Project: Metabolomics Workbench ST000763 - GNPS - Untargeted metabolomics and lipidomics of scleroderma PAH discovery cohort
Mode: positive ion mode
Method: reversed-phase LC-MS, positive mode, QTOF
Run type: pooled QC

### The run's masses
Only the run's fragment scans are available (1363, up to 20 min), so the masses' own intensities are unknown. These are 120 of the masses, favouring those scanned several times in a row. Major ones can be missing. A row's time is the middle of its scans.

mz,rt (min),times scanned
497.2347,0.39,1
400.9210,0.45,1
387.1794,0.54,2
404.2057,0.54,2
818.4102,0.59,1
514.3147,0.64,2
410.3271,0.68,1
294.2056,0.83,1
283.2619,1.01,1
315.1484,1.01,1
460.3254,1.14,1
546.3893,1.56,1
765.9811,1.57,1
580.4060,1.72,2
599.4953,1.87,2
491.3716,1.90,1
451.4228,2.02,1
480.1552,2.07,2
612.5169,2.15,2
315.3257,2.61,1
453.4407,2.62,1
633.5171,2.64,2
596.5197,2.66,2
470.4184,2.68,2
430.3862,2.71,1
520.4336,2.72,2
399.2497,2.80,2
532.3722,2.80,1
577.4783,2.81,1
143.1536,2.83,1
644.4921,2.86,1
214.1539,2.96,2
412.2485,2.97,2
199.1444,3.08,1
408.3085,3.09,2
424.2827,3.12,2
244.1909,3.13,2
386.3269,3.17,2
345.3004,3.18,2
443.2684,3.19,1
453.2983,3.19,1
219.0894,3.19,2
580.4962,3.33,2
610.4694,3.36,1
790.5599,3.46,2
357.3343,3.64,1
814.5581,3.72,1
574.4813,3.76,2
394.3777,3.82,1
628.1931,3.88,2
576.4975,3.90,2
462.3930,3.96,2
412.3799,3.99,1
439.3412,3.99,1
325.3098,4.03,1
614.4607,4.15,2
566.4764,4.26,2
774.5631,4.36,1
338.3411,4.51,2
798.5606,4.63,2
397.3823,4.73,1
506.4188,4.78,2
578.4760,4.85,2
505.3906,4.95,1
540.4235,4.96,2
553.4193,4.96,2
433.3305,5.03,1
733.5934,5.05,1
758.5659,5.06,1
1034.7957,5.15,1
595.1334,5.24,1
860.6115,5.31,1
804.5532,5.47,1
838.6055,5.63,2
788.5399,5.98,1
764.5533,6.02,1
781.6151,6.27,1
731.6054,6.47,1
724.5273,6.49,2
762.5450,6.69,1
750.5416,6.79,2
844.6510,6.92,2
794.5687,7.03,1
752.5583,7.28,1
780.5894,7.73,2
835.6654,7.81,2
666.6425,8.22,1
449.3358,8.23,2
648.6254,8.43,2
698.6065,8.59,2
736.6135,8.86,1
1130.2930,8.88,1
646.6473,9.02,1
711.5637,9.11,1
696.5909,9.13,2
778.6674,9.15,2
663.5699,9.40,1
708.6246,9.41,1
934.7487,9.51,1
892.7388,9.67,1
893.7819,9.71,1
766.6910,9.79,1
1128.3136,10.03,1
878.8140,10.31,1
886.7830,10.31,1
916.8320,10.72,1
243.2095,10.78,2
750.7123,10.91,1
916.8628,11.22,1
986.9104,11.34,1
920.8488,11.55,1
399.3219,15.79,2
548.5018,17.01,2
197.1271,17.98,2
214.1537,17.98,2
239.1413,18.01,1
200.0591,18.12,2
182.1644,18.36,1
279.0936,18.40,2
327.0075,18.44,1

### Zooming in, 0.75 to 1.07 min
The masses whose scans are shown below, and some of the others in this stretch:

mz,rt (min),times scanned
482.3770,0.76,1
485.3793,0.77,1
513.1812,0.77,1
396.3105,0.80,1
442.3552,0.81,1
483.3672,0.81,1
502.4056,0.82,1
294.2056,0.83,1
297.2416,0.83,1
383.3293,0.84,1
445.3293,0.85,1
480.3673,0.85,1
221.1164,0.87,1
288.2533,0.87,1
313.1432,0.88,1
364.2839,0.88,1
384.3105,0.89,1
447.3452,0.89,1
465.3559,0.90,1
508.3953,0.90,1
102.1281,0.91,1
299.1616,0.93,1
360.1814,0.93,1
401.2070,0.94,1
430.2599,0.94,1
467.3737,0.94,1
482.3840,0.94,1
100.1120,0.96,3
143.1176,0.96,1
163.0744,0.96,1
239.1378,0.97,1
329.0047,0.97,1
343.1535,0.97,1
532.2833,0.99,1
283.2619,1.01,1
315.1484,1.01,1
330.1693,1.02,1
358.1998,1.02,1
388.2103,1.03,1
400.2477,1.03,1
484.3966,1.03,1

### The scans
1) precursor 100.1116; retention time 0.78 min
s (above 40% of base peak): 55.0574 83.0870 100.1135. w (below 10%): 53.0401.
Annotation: Ion formula probably C6H14N+. A better scan would help confirm this.

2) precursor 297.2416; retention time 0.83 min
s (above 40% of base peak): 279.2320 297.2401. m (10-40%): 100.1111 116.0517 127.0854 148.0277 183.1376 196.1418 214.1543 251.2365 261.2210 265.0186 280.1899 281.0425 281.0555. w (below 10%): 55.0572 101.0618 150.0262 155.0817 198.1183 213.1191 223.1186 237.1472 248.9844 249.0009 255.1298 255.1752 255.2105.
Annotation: Mass differences fit H2O to 279.2320, 2 H2O to 261.2210, CH2O2 to 251.2365.

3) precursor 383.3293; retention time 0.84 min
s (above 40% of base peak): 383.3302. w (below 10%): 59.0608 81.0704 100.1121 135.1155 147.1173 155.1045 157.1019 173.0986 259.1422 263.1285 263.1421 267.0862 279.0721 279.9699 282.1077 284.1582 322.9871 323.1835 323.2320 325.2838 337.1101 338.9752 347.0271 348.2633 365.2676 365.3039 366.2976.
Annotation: Ion formula probably C27H43O+. This spectrum alone may not be enough to confirm it.

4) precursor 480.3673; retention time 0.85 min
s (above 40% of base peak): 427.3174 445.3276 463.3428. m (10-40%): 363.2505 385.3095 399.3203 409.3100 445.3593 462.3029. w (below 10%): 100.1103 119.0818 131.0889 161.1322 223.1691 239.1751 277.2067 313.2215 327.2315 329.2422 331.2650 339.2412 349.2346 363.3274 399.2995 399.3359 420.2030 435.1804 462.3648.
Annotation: Ion formula probably C28H50NO5+. This ion alone may not settle the call.

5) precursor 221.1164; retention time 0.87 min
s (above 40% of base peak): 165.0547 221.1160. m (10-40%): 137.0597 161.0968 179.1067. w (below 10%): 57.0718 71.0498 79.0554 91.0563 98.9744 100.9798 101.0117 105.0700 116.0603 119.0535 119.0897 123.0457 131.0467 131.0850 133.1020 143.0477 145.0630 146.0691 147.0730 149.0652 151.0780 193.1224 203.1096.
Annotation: Composition C13H17O3+; not identified further.
Peak assignments: 71.0498: C4H7O+ (loss of C9H10O2); 105.0700: C8H9+ (loss of C5H8O3); 131.0850: C10H11+ (loss of C3H6O3); 133.1020: C10H13+ (loss of C3H4O3); 137.0597: C8H9O2+ (loss of C5H8O); 161.0968: C11H13O+ (loss of C2H4O2); 165.0547: C9H9O3+ (loss of C4H8); 179.1067: C11H15O2+ (loss of C2H2O); 193.1224: C12H17O2+ (loss of CO); 221.1160: C13H17O3+ (precursor)

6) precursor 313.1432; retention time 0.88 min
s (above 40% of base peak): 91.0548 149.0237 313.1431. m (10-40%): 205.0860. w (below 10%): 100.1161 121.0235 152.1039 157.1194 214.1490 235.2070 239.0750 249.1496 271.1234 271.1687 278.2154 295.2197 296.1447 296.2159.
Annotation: Likely Benzyl butyl phthalate, CCCCOC(=O)c1ccccc1C(=O)OCc1ccccc1 or a close isomer (C19H20O4, [M+H]+). Class: Benzene and substituted derivatives.
Ranked candidates for C19H20O4 [M+H]+: Benzyl butyl phthalate, CCCCOC(=O)c1ccccc1C(=O)OCc1ccccc1 0.44; something else 0.56
Peak assignments: 91.0548: C7H7+; 149.0237: C8H5O3+ (loss of C11H16O); 205.0860: C12H13O3+ (loss of C7H8O); 313.1431: C19H21O4+ (precursor)

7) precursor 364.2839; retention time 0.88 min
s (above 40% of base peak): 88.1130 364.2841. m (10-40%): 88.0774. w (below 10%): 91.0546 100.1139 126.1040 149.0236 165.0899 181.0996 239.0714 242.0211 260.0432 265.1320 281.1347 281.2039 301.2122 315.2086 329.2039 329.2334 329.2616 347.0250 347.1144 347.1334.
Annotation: Ion formula probably C22H38NO3+. This ion alone may not settle the call.
Peak assignments: 88.1130: C5H14N+; 91.0546: C7H7+; 364.2841: C22H38NO3+ (precursor)

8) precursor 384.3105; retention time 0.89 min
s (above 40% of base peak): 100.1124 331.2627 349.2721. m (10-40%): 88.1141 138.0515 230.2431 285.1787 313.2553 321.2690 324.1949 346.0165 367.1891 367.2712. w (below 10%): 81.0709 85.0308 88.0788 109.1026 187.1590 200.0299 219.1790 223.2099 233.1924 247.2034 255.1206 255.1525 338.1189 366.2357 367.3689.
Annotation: Ion formula probably C22H42NO4+.
Peak assignments: 81.0709: C6H9+; 100.1124: C6H14N+; 331.2627: C22H35O2+ (loss of 2 H2O + NH3); 349.2721: C22H37O3+ (loss of H2O + NH3)

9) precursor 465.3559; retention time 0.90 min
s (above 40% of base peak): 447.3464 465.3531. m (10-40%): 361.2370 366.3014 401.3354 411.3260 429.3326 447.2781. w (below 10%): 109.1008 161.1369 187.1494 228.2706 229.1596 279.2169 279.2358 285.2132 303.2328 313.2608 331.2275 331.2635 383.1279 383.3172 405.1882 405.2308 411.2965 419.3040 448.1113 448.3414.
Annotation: Mass differences fit H2O to 447.3464, 3 H2O to 411.3260.

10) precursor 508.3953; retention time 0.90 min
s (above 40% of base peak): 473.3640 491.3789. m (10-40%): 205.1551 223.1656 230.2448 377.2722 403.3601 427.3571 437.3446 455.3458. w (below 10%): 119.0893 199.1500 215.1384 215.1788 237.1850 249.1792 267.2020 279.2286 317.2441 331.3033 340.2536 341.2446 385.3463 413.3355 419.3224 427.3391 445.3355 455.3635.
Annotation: Ion formula probably C30H54NO5+. A better scan would help confirm this.
Peak assignments: 215.1788: C16H23+; 237.1850: C15H25O2+; 385.3463: C27H45O+ (loss of C3H9NO4); 403.3601: C27H47O2+ (loss of C3H7NO3); 427.3571: C29H47O2+; 437.3446: C30H45O2+; 473.3640: C30H49O4+ (loss of H2O + NH3)

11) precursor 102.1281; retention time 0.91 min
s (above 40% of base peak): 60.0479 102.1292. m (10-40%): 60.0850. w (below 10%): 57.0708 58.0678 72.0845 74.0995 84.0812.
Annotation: Ion formula probably C6H16N+.

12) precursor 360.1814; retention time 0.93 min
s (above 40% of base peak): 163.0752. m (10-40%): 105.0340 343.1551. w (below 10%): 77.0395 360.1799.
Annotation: Tentatively Di(propylene glycol) dibenzoate, CC(COCC(C)OC(=O)c1ccccc1)OC(=O)c1ccccc1 or a related isomer (C20H22O5, [M+NH4]+).
Ranked candidates for C20H22O5 [M+NH4]+: Di(propylene glycol) dibenzoate, CC(COCC(C)OC(=O)c1ccccc1)OC(=O)c1ccccc1 0.40; 3-(3-benzoyloxypropoxy)propyl benzoate, O=C(OCCCOCCCOC(=O)c1ccccc1)c1ccccc1 0.08; 2-(2-benzoyloxypropoxy)propyl benzoate, CC(COC(=O)c1ccccc1)OCC(C)OC(=O)c1ccccc1 0.04; 2-(1-benzoyloxypropan-2-yloxy)propyl benzoate, CC(COC(=O)c1ccccc1)OC(C)COC(=O)c1ccccc1 0.03; something else 0.45
Peak assignments: 105.0340: C7H5O+; 163.0752: C10H11O2+ (loss of C10H15NO3); 343.1551: C20H23O5+ (loss of NH3); 360.1799: C20H26NO5+ (precursor)

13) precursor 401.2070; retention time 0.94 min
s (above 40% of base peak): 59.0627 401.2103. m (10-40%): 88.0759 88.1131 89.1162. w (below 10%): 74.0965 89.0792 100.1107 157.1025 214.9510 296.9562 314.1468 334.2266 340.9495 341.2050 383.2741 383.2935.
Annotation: Small ions: 88.1131 C5H14N+, 88.0759 C4H10NO+.

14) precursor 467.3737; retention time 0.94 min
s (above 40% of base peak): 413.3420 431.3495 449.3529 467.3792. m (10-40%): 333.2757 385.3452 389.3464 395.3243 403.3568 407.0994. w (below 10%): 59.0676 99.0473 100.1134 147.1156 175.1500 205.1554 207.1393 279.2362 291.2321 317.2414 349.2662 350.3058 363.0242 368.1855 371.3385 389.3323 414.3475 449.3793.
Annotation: Mass differences fit 3 H2O to 413.3420, CH2O2 + H2O to 403.3568.

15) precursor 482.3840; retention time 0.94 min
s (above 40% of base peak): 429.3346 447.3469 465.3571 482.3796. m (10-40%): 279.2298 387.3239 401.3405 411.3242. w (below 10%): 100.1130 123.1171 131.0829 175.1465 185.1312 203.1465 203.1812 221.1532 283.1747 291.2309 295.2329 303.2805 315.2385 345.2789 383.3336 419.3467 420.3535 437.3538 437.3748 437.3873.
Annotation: Level 3: related to the [M+NH4]+ ion of cholestan-6-oxo-3,5-diol (LMST01010126), CC(C)CCCC(C)C1CCC2C3CC(=O)C4(O)CC(O)CCC4(C)C3CCC12C, with +CH2O2 (+46.0055 Da). That gives C28H48O5 ([M+NH4]+). The link is tentative.
Peak assignments: 383.3336: C27H43O+; 401.3405: C27H45O2+; 411.3242: C28H43O2+; 429.3346: C28H45O3+ (loss of 2 H2O + NH3); 447.3469: C28H47O4+ (loss of H2O + NH3); 465.3571: C28H49O5+ (loss of NH3); 482.3796: C28H52NO5+ (precursor)

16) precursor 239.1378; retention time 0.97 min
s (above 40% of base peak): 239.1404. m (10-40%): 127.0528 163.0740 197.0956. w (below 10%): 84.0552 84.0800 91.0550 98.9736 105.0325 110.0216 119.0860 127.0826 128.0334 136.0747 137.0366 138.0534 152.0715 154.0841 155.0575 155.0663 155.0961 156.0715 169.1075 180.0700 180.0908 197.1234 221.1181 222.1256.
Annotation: Small ions: 119.0860 C9H11+, 84.0800 C5H10N+. Often a marker: 84.0800 (lysine or pipecolate immonium); isomers are possible.

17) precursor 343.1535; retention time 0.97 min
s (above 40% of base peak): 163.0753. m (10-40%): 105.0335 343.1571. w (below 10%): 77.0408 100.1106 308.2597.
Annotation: Appears at about the same time as scan 12, and together they fit one molecule, C20H22O5, as [M+NH4]+ there and [M+H]+ here. Tentatively Di(propylene glycol) dibenzoate, CC(COCC(C)OC(=O)c1ccccc1)OC(=O)c1ccccc1 (C20H22O5, [M+H]+). Class: Benzene and substituted derivatives.
Ranked candidates for C20H22O5 [M+H]+: Di(propylene glycol) dibenzoate, CC(COCC(C)OC(=O)c1ccccc1)OC(=O)c1ccccc1 0.69; 2-(2-benzoyloxypropoxy)propyl benzoate, CC(COC(=O)c1ccccc1)OCC(C)OC(=O)c1ccccc1 0.09; 3-(3-benzoyloxypropoxy)propyl benzoate, O=C(OCCCOCCCOC(=O)c1ccccc1)c1ccccc1 0.08; 2-(1-benzoyloxypropan-2-yloxy)propyl benzoate, CC(COC(=O)c1ccccc1)OC(C)COC(=O)c1ccccc1 0.08; something else 0.06
Peak assignments: 105.0335: C7H5O+; 163.0753: C10H11O2+ (loss of C10H12O3); 343.1571: C20H23O5+ (precursor)

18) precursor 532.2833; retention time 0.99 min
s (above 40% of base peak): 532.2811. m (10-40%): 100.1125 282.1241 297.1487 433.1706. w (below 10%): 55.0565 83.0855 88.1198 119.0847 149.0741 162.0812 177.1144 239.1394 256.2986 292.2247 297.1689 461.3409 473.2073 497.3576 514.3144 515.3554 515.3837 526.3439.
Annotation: Small ions: 100.1125 C6H14N+, 83.0855 C6H11+.

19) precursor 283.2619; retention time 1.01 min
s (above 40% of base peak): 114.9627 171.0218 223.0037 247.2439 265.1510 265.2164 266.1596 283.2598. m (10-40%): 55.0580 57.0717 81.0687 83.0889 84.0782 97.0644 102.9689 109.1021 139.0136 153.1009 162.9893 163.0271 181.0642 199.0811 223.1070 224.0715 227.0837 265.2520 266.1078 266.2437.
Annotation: Mass differences fit H2O to 265.2520.

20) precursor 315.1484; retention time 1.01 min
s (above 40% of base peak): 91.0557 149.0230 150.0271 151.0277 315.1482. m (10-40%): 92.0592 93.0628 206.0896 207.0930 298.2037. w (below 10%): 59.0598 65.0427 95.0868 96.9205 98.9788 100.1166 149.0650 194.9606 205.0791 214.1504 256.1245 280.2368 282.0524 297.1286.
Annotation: Ion formula probably C19H21O4+. What was isolated is the M+2 isotope of that ion.

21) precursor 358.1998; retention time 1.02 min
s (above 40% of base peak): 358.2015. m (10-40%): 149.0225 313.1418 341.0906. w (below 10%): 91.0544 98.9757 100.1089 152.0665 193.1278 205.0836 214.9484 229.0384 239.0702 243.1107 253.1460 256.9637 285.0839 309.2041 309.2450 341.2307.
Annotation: Mass differences fit C2H7N to 313.1418. Small ions: 91.0544 C7H7+. Often a marker: 91.0544 (benzyl or tropylium); isomers are possible.

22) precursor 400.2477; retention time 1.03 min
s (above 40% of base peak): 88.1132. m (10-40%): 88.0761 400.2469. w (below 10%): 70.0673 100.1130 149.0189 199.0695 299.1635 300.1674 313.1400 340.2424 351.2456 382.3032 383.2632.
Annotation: Formula candidates: C24H34NO4+ 0.82. Assuming C24H34NO4+: assigned ions: 88.1132 C5H14N+, 88.0761 C4H10NO+.

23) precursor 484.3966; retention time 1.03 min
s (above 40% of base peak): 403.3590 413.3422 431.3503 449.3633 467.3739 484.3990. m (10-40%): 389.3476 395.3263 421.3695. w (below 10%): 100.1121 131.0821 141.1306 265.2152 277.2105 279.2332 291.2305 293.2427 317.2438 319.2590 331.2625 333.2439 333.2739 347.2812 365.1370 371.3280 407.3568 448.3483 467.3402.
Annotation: Ion formula probably C28H54NO5+.
Peak assignments: 265.2152: C17H29O2+; 279.2332: C18H31O2+; 403.3590: C27H47O2+; 413.3422: C28H45O2+; 421.3695: C27H49O3+ (loss of CH5NO2); 431.3503: C28H47O3+ (loss of 2 H2O + NH3); 449.3633: C28H49O4+ (loss of H2O + NH3); 467.3739: C28H51O5+ (loss of NH3); 484.3990: C28H54NO5+ (precursor)

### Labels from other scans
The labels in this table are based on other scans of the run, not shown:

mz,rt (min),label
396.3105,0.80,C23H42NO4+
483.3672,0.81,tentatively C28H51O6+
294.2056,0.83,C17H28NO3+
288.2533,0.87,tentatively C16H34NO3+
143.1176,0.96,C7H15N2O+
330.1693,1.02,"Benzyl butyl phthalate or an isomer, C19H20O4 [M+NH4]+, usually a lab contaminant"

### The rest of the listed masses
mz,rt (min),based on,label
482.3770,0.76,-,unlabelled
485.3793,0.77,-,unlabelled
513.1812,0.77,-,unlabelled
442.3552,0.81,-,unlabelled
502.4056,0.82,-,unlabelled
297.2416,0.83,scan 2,unlabelled
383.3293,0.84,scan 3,tentatively C27H43O+
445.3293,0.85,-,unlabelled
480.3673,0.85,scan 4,tentatively C28H50NO5+
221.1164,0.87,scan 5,C13H17O3+
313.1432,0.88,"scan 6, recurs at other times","likely Benzyl butyl phthalate or an isomer, C19H20O4 [M+H]+, usually a lab contaminant (perhaps background, or a peak's tail)"
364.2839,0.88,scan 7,tentatively C22H38NO3+
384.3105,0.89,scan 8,tentatively C22H42NO4+
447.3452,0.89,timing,probably [M+H-H2O]+ of the molecule that gives 482.3840 (C28H48O5)
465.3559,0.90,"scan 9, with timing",probably [M+H]+ of the molecule that gives 482.3840 (C28H48O5)
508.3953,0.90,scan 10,tentatively C30H54NO5+
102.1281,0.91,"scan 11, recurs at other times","tentatively C6H16N+ (perhaps background, or a peak's tail)"
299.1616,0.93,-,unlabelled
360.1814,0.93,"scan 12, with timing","probably [M+NH4]+ of the molecule that gives 343.1535 (tentatively Di(propylene glycol) dibenzoate), usually a lab contaminant"
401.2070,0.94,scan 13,unlabelled
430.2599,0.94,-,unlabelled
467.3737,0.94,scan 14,unlabelled
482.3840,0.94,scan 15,probably C28H48O5 [M+NH4]+
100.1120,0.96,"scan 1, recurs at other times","tentatively C6H14N+ (perhaps background, or a peak's tail)"
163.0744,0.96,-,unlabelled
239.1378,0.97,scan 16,unlabelled
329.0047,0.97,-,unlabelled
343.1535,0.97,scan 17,"tentatively Di(propylene glycol) dibenzoate, C20H22O5 [M+H]+, usually a lab contaminant"
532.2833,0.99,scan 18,unlabelled
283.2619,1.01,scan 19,unlabelled
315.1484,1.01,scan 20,perhaps an isotope peak of C19H21O4+
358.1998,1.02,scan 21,unlabelled
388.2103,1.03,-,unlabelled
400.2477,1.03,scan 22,unlabelled
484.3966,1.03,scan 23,tentatively C28H54NO5+

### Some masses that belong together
- At 0.94 min, 3 masses probably come from one molecule, C28H48O5: 482.3840 [M+NH4]+, 465.3559 [M+H]+ and 447.3452 [M+H-H2O]+.
- At 0.97 min, 2 masses probably come from one molecule, tentatively Di(propylene glycol) dibenzoate (C20H22O5), usually a lab contaminant: 343.1535 [M+H]+ and 360.1814 [M+NH4]+.